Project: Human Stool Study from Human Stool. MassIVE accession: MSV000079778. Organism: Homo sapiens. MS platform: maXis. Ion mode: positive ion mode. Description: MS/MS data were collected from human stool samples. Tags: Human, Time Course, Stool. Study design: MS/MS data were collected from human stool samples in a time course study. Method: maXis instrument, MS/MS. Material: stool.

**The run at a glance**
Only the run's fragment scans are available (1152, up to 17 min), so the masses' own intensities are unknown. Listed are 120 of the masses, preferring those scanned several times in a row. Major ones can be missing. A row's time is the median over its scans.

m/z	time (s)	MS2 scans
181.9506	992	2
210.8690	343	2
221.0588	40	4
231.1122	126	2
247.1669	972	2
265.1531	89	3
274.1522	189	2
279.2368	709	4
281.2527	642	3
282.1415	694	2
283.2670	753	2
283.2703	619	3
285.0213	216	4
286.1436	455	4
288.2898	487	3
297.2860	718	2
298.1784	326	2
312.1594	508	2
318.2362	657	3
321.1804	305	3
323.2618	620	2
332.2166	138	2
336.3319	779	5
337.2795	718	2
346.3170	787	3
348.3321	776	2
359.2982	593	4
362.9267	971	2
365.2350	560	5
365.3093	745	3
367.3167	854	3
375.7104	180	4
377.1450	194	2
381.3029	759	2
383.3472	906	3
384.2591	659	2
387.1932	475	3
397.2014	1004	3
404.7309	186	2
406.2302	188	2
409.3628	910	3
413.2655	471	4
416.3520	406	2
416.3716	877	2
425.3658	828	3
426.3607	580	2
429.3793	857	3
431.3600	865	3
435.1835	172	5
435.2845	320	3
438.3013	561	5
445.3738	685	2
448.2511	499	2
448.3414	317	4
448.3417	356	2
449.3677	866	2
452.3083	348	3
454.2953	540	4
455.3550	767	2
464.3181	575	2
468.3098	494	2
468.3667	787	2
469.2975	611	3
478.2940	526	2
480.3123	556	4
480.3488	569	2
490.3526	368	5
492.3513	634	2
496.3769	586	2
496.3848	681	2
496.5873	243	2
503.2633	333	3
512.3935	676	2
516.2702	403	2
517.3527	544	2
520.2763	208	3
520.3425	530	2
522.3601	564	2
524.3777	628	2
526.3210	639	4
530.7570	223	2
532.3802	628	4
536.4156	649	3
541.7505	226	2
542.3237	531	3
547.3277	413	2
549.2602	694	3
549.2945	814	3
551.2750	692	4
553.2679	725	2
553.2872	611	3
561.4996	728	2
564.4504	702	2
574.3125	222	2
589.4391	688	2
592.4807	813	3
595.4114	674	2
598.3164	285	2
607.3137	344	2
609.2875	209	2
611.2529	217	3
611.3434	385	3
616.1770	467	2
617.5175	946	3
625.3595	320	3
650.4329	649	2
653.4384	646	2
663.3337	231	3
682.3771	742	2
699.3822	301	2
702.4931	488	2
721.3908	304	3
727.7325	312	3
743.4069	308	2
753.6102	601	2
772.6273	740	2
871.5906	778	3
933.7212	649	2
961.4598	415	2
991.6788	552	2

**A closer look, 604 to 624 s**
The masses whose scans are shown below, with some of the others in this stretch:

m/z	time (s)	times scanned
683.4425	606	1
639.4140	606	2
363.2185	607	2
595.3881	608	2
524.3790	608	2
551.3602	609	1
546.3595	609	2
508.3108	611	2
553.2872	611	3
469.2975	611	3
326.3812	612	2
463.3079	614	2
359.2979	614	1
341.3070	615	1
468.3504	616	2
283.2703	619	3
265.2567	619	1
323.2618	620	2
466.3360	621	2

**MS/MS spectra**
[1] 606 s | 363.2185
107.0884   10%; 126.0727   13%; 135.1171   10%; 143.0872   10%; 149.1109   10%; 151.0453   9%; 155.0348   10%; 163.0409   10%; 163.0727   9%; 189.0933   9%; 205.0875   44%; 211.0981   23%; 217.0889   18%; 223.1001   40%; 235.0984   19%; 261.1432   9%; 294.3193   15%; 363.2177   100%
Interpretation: Ion formula probably C21H31O5+. Estimated probability 0.52.
Chance of each structure for C21H30O5 [M+H]+: 21% C=C(C)C(O)CCC(C)=CCc1c(O)cc(O)c(C(=O)C(C)CC)c1O | 7% Empetrikarinol B, CCC(C)C(=O)c1c(O)cc(O)c2c1OC(C)(CCC=C(C)C)C(O)C2 | 72% something else
Peaks: m/z 363.2177 C21H31O5+ precursor | m/z 235.0984 C13H15O4+ (loss of C8H16O) | m/z 223.1001 C12H15O4+ (loss of C9H16O) | m/z 217.0889 C13H13O3+ (loss of C8H18O2) | m/z 211.0981 C11H15O4+ (loss of C10H16O) | m/z 205.0875 C12H13O3+ (loss of C9H18O2) | m/z 189.0933 C12H13O2+ (loss of C9H18O3) | m/z 163.0409 C9H7O3+ | m/z 155.0348 C7H7O4+ | m/z 143.0872 C11H11+ | m/z 135.1171 C10H15+

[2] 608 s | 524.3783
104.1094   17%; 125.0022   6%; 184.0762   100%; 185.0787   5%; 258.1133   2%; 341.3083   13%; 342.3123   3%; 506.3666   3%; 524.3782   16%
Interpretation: Composition C26H55NO7P+; not identified further. Estimated probability 1.00.
Peaks: m/z 524.3782 C26H55NO7P+ precursor | m/z 341.3083 C21H41O3+ (loss of C5H14NO4P)

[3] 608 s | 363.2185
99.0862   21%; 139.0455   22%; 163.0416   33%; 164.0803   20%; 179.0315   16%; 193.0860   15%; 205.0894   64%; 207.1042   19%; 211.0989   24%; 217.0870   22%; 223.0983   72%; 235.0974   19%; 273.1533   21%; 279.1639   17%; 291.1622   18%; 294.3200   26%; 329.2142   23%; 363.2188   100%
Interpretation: No confident match or formula.

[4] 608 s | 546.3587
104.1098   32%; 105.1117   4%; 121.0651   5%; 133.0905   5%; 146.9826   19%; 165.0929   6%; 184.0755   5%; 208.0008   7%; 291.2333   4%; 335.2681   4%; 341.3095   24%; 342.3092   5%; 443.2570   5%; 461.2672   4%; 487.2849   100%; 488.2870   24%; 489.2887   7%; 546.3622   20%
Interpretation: A weak lead: LPC 18:0, C26H54NO7P, [M+Na]+. Estimated probability 0.56.
Peaks: m/z 487.2849 C23H45NaO7P+ (loss of C3H9N) | m/z 461.2672 C21H43NaO7P+ (loss of C5H11N) | m/z 443.2570 C21H41NaO6P+ (loss of C5H13NO) | m/z 165.0929 C10H13O2+ | m/z 146.9826 C2H5NaO4P+ | m/z 121.0651 C8H9O+

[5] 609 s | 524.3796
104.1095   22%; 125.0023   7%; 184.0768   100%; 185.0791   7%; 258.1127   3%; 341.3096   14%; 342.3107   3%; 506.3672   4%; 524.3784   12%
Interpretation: Elutes with scan 4, and together they fit one molecule, C26H54NO7P, as [M+Na]+ there and [M+H]+ here. That would make the ion C26H55NO7P+.
Peaks: m/z 524.3784 C26H55NO7P+ precursor | m/z 184.0768 C12H10NO+

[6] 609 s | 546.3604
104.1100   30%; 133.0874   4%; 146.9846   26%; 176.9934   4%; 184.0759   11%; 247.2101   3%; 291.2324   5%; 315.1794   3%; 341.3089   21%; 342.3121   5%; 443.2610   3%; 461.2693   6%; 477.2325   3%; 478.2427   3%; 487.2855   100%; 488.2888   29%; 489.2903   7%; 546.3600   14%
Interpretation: A weak lead: LPC 18:0, C26H54NO7P, [M+Na]+. Estimated probability 0.57.
Peaks: m/z 546.3600 C26H54NNaO7P+ precursor | m/z 487.2855 C23H45NaO7P+ (loss of C3H9N) | m/z 461.2693 C21H43NaO7P+ (loss of C5H11N) | m/z 341.3089 C21H41O3+ | m/z 146.9846 C4H4O4P+

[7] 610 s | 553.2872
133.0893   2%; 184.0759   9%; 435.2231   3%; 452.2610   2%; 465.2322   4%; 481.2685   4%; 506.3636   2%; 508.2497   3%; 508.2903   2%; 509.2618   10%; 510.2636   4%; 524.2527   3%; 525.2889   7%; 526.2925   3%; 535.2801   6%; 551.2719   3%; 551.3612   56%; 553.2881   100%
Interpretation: Precursor loses H2O to 535.2801, CO to 525.2889.

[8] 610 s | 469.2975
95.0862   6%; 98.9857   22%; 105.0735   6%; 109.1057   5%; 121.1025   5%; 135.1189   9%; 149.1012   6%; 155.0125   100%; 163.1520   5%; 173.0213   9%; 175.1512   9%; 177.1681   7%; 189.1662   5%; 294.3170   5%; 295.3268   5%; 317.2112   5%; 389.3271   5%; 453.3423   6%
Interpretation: Ion formula probably C22H46O8P+. A better scan would help confirm this.

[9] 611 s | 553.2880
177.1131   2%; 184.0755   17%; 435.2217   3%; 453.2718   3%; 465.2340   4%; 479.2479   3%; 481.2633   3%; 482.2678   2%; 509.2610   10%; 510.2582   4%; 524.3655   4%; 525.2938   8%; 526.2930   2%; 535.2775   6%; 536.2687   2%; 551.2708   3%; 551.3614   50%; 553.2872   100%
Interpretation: Precursor loses H2O to 535.2775, CO to 525.2938.

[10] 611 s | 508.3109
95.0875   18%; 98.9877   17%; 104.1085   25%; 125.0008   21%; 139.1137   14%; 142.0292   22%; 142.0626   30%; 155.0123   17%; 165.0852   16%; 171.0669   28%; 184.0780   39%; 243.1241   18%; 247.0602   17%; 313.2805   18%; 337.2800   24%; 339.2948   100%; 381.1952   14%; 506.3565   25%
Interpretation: Small ions: 104.1085 C5H14NO+, 95.0875 C7H11+. Possible markers: 104.1085 (choline).

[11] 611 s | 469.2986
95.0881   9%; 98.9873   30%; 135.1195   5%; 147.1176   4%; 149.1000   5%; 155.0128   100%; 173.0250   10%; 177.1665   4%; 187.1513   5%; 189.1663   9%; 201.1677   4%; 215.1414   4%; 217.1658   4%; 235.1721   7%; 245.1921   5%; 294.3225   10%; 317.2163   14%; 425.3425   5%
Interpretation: Ion formula probably C22H46O8P+. A better scan would help confirm this.

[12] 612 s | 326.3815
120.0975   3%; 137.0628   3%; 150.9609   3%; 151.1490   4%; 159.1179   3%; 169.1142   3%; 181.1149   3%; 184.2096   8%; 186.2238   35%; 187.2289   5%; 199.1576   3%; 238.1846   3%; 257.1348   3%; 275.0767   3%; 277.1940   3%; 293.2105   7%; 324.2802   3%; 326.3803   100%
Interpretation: [M]+ of C22H48N; a weak lead is Didecyl-dimethylammonium, CCCCCCCCCC[N+](C)(C)CCCCCCCCCC or something close to it. Estimated probability 0.58.
Peaks: m/z 326.3803 C22H48N+ precursor | m/z 186.2238 C12H28N+ (loss of C10H20)

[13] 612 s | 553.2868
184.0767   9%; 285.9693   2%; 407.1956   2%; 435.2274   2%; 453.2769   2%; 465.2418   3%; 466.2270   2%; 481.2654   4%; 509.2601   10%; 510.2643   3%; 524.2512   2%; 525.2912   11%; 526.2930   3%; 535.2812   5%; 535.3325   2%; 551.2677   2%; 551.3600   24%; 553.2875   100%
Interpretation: Precursor loses H2O to 535.2812, CO to 525.2912.

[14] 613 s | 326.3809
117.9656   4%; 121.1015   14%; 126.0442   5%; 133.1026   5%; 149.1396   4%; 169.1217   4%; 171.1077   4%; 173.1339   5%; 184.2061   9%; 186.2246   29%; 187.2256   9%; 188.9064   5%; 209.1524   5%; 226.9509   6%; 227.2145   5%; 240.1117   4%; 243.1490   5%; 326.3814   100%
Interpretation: [M]+ of C22H48N; a weak lead is Didecyl-dimethylammonium, CCCCCCCCCC[N+](C)(C)CCCCCCCCCC or something close to it.

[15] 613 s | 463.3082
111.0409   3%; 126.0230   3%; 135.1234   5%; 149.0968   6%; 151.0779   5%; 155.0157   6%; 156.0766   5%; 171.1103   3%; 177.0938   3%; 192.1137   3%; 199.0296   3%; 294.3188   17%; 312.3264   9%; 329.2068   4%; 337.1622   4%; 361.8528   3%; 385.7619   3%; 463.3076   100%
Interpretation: Ion formula probably C27H43O6+. The call may need more than this one scan.

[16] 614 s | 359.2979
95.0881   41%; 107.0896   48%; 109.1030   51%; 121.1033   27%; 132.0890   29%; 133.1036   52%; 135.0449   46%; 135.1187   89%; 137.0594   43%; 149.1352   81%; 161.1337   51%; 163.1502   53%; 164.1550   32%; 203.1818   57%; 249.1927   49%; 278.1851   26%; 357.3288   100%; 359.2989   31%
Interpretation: Ion formula probably C24H39O2+. Estimated probability 0.63.
Peaks: m/z 359.2989 C24H39O2+ precursor | m/z 203.1818 C15H23+ (loss of C9H16O2) | m/z 163.1502 C12H19+ (loss of C12H20O2) | m/z 161.1337 C12H17+ (loss of C12H22O2) | m/z 137.0594 C8H9O2+ | m/z 135.1187 C10H15+ | m/z 135.0449 C8H7O2+ | m/z 133.1036 C10H13+ | m/z 121.1033 C9H13+ | m/z 109.1030 C8H13+

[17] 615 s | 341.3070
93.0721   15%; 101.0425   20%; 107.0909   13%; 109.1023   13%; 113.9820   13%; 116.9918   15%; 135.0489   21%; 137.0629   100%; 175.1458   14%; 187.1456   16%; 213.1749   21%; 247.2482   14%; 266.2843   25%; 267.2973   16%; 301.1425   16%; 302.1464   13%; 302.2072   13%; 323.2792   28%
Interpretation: Small ions: 109.1023 C8H13+, 93.0721 C7H9+.

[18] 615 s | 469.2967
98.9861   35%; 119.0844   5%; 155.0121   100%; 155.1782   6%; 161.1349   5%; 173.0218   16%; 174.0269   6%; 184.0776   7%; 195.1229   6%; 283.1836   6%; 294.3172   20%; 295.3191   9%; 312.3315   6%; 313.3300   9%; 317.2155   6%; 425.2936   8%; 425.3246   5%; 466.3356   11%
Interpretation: Ion formula probably C22H46O8P+. A better scan would help confirm this. Estimated probability 0.75.
Peaks: m/z 317.2155 C20H29O3+ | m/z 195.1229 C8H19O5+ | m/z 173.0218 C3H10O6P+ | m/z 161.1349 C12H17+ | m/z 155.1782 C11H23+ | m/z 119.0844 C9H11+ | m/z 98.9861 H4O4P+

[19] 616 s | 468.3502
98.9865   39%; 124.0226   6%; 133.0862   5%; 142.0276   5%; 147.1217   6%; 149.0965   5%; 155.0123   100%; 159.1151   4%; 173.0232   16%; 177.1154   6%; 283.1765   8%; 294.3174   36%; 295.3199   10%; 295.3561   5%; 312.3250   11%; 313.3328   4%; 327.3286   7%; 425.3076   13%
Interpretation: Ion formula probably C23H51NO6P+. A better scan would help confirm this.

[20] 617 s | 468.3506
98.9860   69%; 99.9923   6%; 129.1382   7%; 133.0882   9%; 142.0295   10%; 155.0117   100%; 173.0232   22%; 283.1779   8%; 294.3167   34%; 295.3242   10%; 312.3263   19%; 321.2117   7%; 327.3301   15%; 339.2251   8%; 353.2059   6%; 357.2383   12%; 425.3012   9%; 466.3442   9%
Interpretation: Ion formula probably C23H51NO6P+. A better scan would help confirm this. Estimated probability 0.71.
Peaks: m/z 425.3012 C21H46O6P+ (loss of C2H5N) | m/z 357.2383 C16H38O6P+ (loss of C7H13N) | m/z 327.3301 C21H43O2+ (loss of C2H8NO4P) | m/z 312.3263 C20H42NO+ (loss of C3H9O5P) | m/z 294.3167 C20H40N+ | m/z 98.9860 H4O4P+

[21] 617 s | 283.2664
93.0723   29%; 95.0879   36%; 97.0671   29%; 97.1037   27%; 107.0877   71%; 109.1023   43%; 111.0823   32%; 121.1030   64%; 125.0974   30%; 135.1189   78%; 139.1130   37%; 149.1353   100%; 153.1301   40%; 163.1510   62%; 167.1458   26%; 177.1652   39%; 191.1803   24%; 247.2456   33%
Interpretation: Composition C18H35O2+; not identified further. Another ion of the same compound would help confirm this. Estimated probability 0.98.
Peaks: m/z 247.2456 C18H31+ (loss of 2 H2O) | m/z 167.1458 C11H19O+ (loss of C7H16O) | m/z 139.1130 C9H15O+ (loss of C9H20O) | m/z 135.1189 C10H15+ | m/z 125.0974 C8H13O+ (loss of C10H22O) | m/z 121.1030 C9H13+ | m/z 111.0823 C7H11O+ (loss of C11H24O) | m/z 109.1023 C8H13+ (loss of C10H22O2) | m/z 107.0877 C8H11+ | m/z 97.0671 C6H9O+ (loss of C12H26O)

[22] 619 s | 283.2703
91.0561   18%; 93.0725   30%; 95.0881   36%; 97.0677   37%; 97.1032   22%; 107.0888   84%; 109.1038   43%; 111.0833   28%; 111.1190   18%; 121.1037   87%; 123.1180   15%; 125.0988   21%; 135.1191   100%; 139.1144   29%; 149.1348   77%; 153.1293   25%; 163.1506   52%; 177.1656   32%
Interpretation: No annotation.

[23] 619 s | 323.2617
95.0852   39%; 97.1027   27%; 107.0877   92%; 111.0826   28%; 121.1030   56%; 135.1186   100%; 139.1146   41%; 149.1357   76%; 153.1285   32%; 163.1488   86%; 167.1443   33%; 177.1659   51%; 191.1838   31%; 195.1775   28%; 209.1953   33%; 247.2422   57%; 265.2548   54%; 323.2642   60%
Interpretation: Small ions: 135.1186 C10H15+, 121.1030 C9H13+, 111.0826 C7H11O+, 107.0877 C8H11+, 97.1027 C7H13+. Formula candidates: C20H35O3+, score 0.28.

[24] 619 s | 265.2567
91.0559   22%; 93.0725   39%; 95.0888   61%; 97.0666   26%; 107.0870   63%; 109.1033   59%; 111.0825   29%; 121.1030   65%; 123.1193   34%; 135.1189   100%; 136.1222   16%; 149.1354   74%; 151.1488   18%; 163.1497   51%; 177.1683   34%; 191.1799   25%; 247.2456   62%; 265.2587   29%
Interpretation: Ion formula probably C18H33O+. Estimated probability 0.80.
Peaks: m/z 247.2456 C18H31+ (loss of H2O) | m/z 191.1799 C14H23+ (loss of C4H10O) | m/z 163.1497 C12H19+ (loss of C6H14O) | m/z 151.1488 C11H19+ (loss of C7H14O) | m/z 135.1189 C10H15+ (loss of C8H18O) | m/z 121.1030 C9H13+ (loss of C9H20O) | m/z 111.0825 C7H11O+ (loss of C11H22) | m/z 109.1033 C8H13+ (loss of C10H20O) | m/z 107.0870 C8H11+ (loss of C10H22O) | m/z 97.0666 C6H9O+ (loss of C12H24) | m/z 91.0559 C7H7+

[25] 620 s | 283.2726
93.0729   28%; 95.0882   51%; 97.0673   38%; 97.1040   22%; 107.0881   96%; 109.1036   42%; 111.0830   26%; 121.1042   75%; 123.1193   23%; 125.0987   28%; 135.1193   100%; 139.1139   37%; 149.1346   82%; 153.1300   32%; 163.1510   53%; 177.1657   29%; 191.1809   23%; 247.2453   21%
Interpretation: Not annotated.

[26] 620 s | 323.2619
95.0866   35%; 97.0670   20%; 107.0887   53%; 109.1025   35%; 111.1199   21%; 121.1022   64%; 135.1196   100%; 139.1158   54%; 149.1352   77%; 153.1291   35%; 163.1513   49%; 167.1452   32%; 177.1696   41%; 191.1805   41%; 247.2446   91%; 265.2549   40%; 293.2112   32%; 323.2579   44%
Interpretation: Ion formula probably C20H35O3+. A better scan would help confirm this.

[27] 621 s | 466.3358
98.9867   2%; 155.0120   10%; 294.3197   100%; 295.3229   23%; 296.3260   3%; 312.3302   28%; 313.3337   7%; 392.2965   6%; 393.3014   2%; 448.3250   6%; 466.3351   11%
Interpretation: Likely formula C23H48NO6P ([M+H]+, ion C23H49NO6P+). Estimated probability 0.98.
Chance of each structure for C23H48NO6P [M+H]+: 9% CCCCCCCCC=CCCCCCCCCNCCOP(=O)(O)OCC(O)CO (in silico) | 91% something else
Peaks: m/z 466.3351 C23H49NO6P+ precursor | m/z 448.3250 C23H47NO5P+ (loss of H2O) | m/z 392.2965 C20H43NO4P+ (loss of C3H6O2) | m/z 312.3302 C20H42NO+ (loss of C3H7O5P) | m/z 294.3197 C20H40N+ (loss of C3H9O6P)

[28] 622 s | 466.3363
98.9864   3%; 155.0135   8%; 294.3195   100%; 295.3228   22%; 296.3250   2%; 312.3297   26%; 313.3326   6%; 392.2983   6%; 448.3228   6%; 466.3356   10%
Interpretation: Likely formula C23H48NO6P ([M+H]+, ion C23H49NO6P+). Estimated probability 0.98.
Chance of each structure for C23H48NO6P [M+H]+: 9% CCCCCCCCC=CCCCCCCCCNCCOP(=O)(O)OCC(O)CO (in silico) | 91% something else
Peaks: m/z 466.3356 C23H49NO6P+ precursor | m/z 448.3228 C23H47NO5P+ (loss of H2O) | m/z 312.3297 C20H42NO+ (loss of C3H7O5P) | m/z 294.3195 C20H40N+ (loss of C3H9O6P)

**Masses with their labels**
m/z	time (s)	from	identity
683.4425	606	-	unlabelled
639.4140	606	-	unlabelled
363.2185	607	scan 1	tentatively C21H31O5+
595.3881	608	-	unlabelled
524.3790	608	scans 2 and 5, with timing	probably [M+H]+ of the molecule that gives 546.3595 (tentatively LPC 18:0)
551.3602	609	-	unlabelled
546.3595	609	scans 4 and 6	tentatively LPC 18:0, C26H54NO7P [M+Na]+
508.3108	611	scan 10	unlabelled
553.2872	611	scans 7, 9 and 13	unlabelled
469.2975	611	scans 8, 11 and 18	tentatively C22H46O8P+
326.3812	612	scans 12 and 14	tentatively Didecyl-dimethylammonium or an isomer, C22H48N [M]+, usually a lab contaminant
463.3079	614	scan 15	tentatively C27H43O6+
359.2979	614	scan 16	tentatively C24H39O2+
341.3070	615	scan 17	unlabelled
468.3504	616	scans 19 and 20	tentatively C23H51NO6P+
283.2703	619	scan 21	probably C18H35O2+
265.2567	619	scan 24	tentatively C18H33O+
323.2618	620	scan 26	tentatively C20H35O3+
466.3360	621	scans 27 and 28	probably C23H48NO6P [M+H]+

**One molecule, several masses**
- At 609 s, 2 masses probably come from one molecule, tentatively LPC 18:0 (C26H54NO7P): 546.3595 [M+Na]+ and 524.3790 [M+H]+.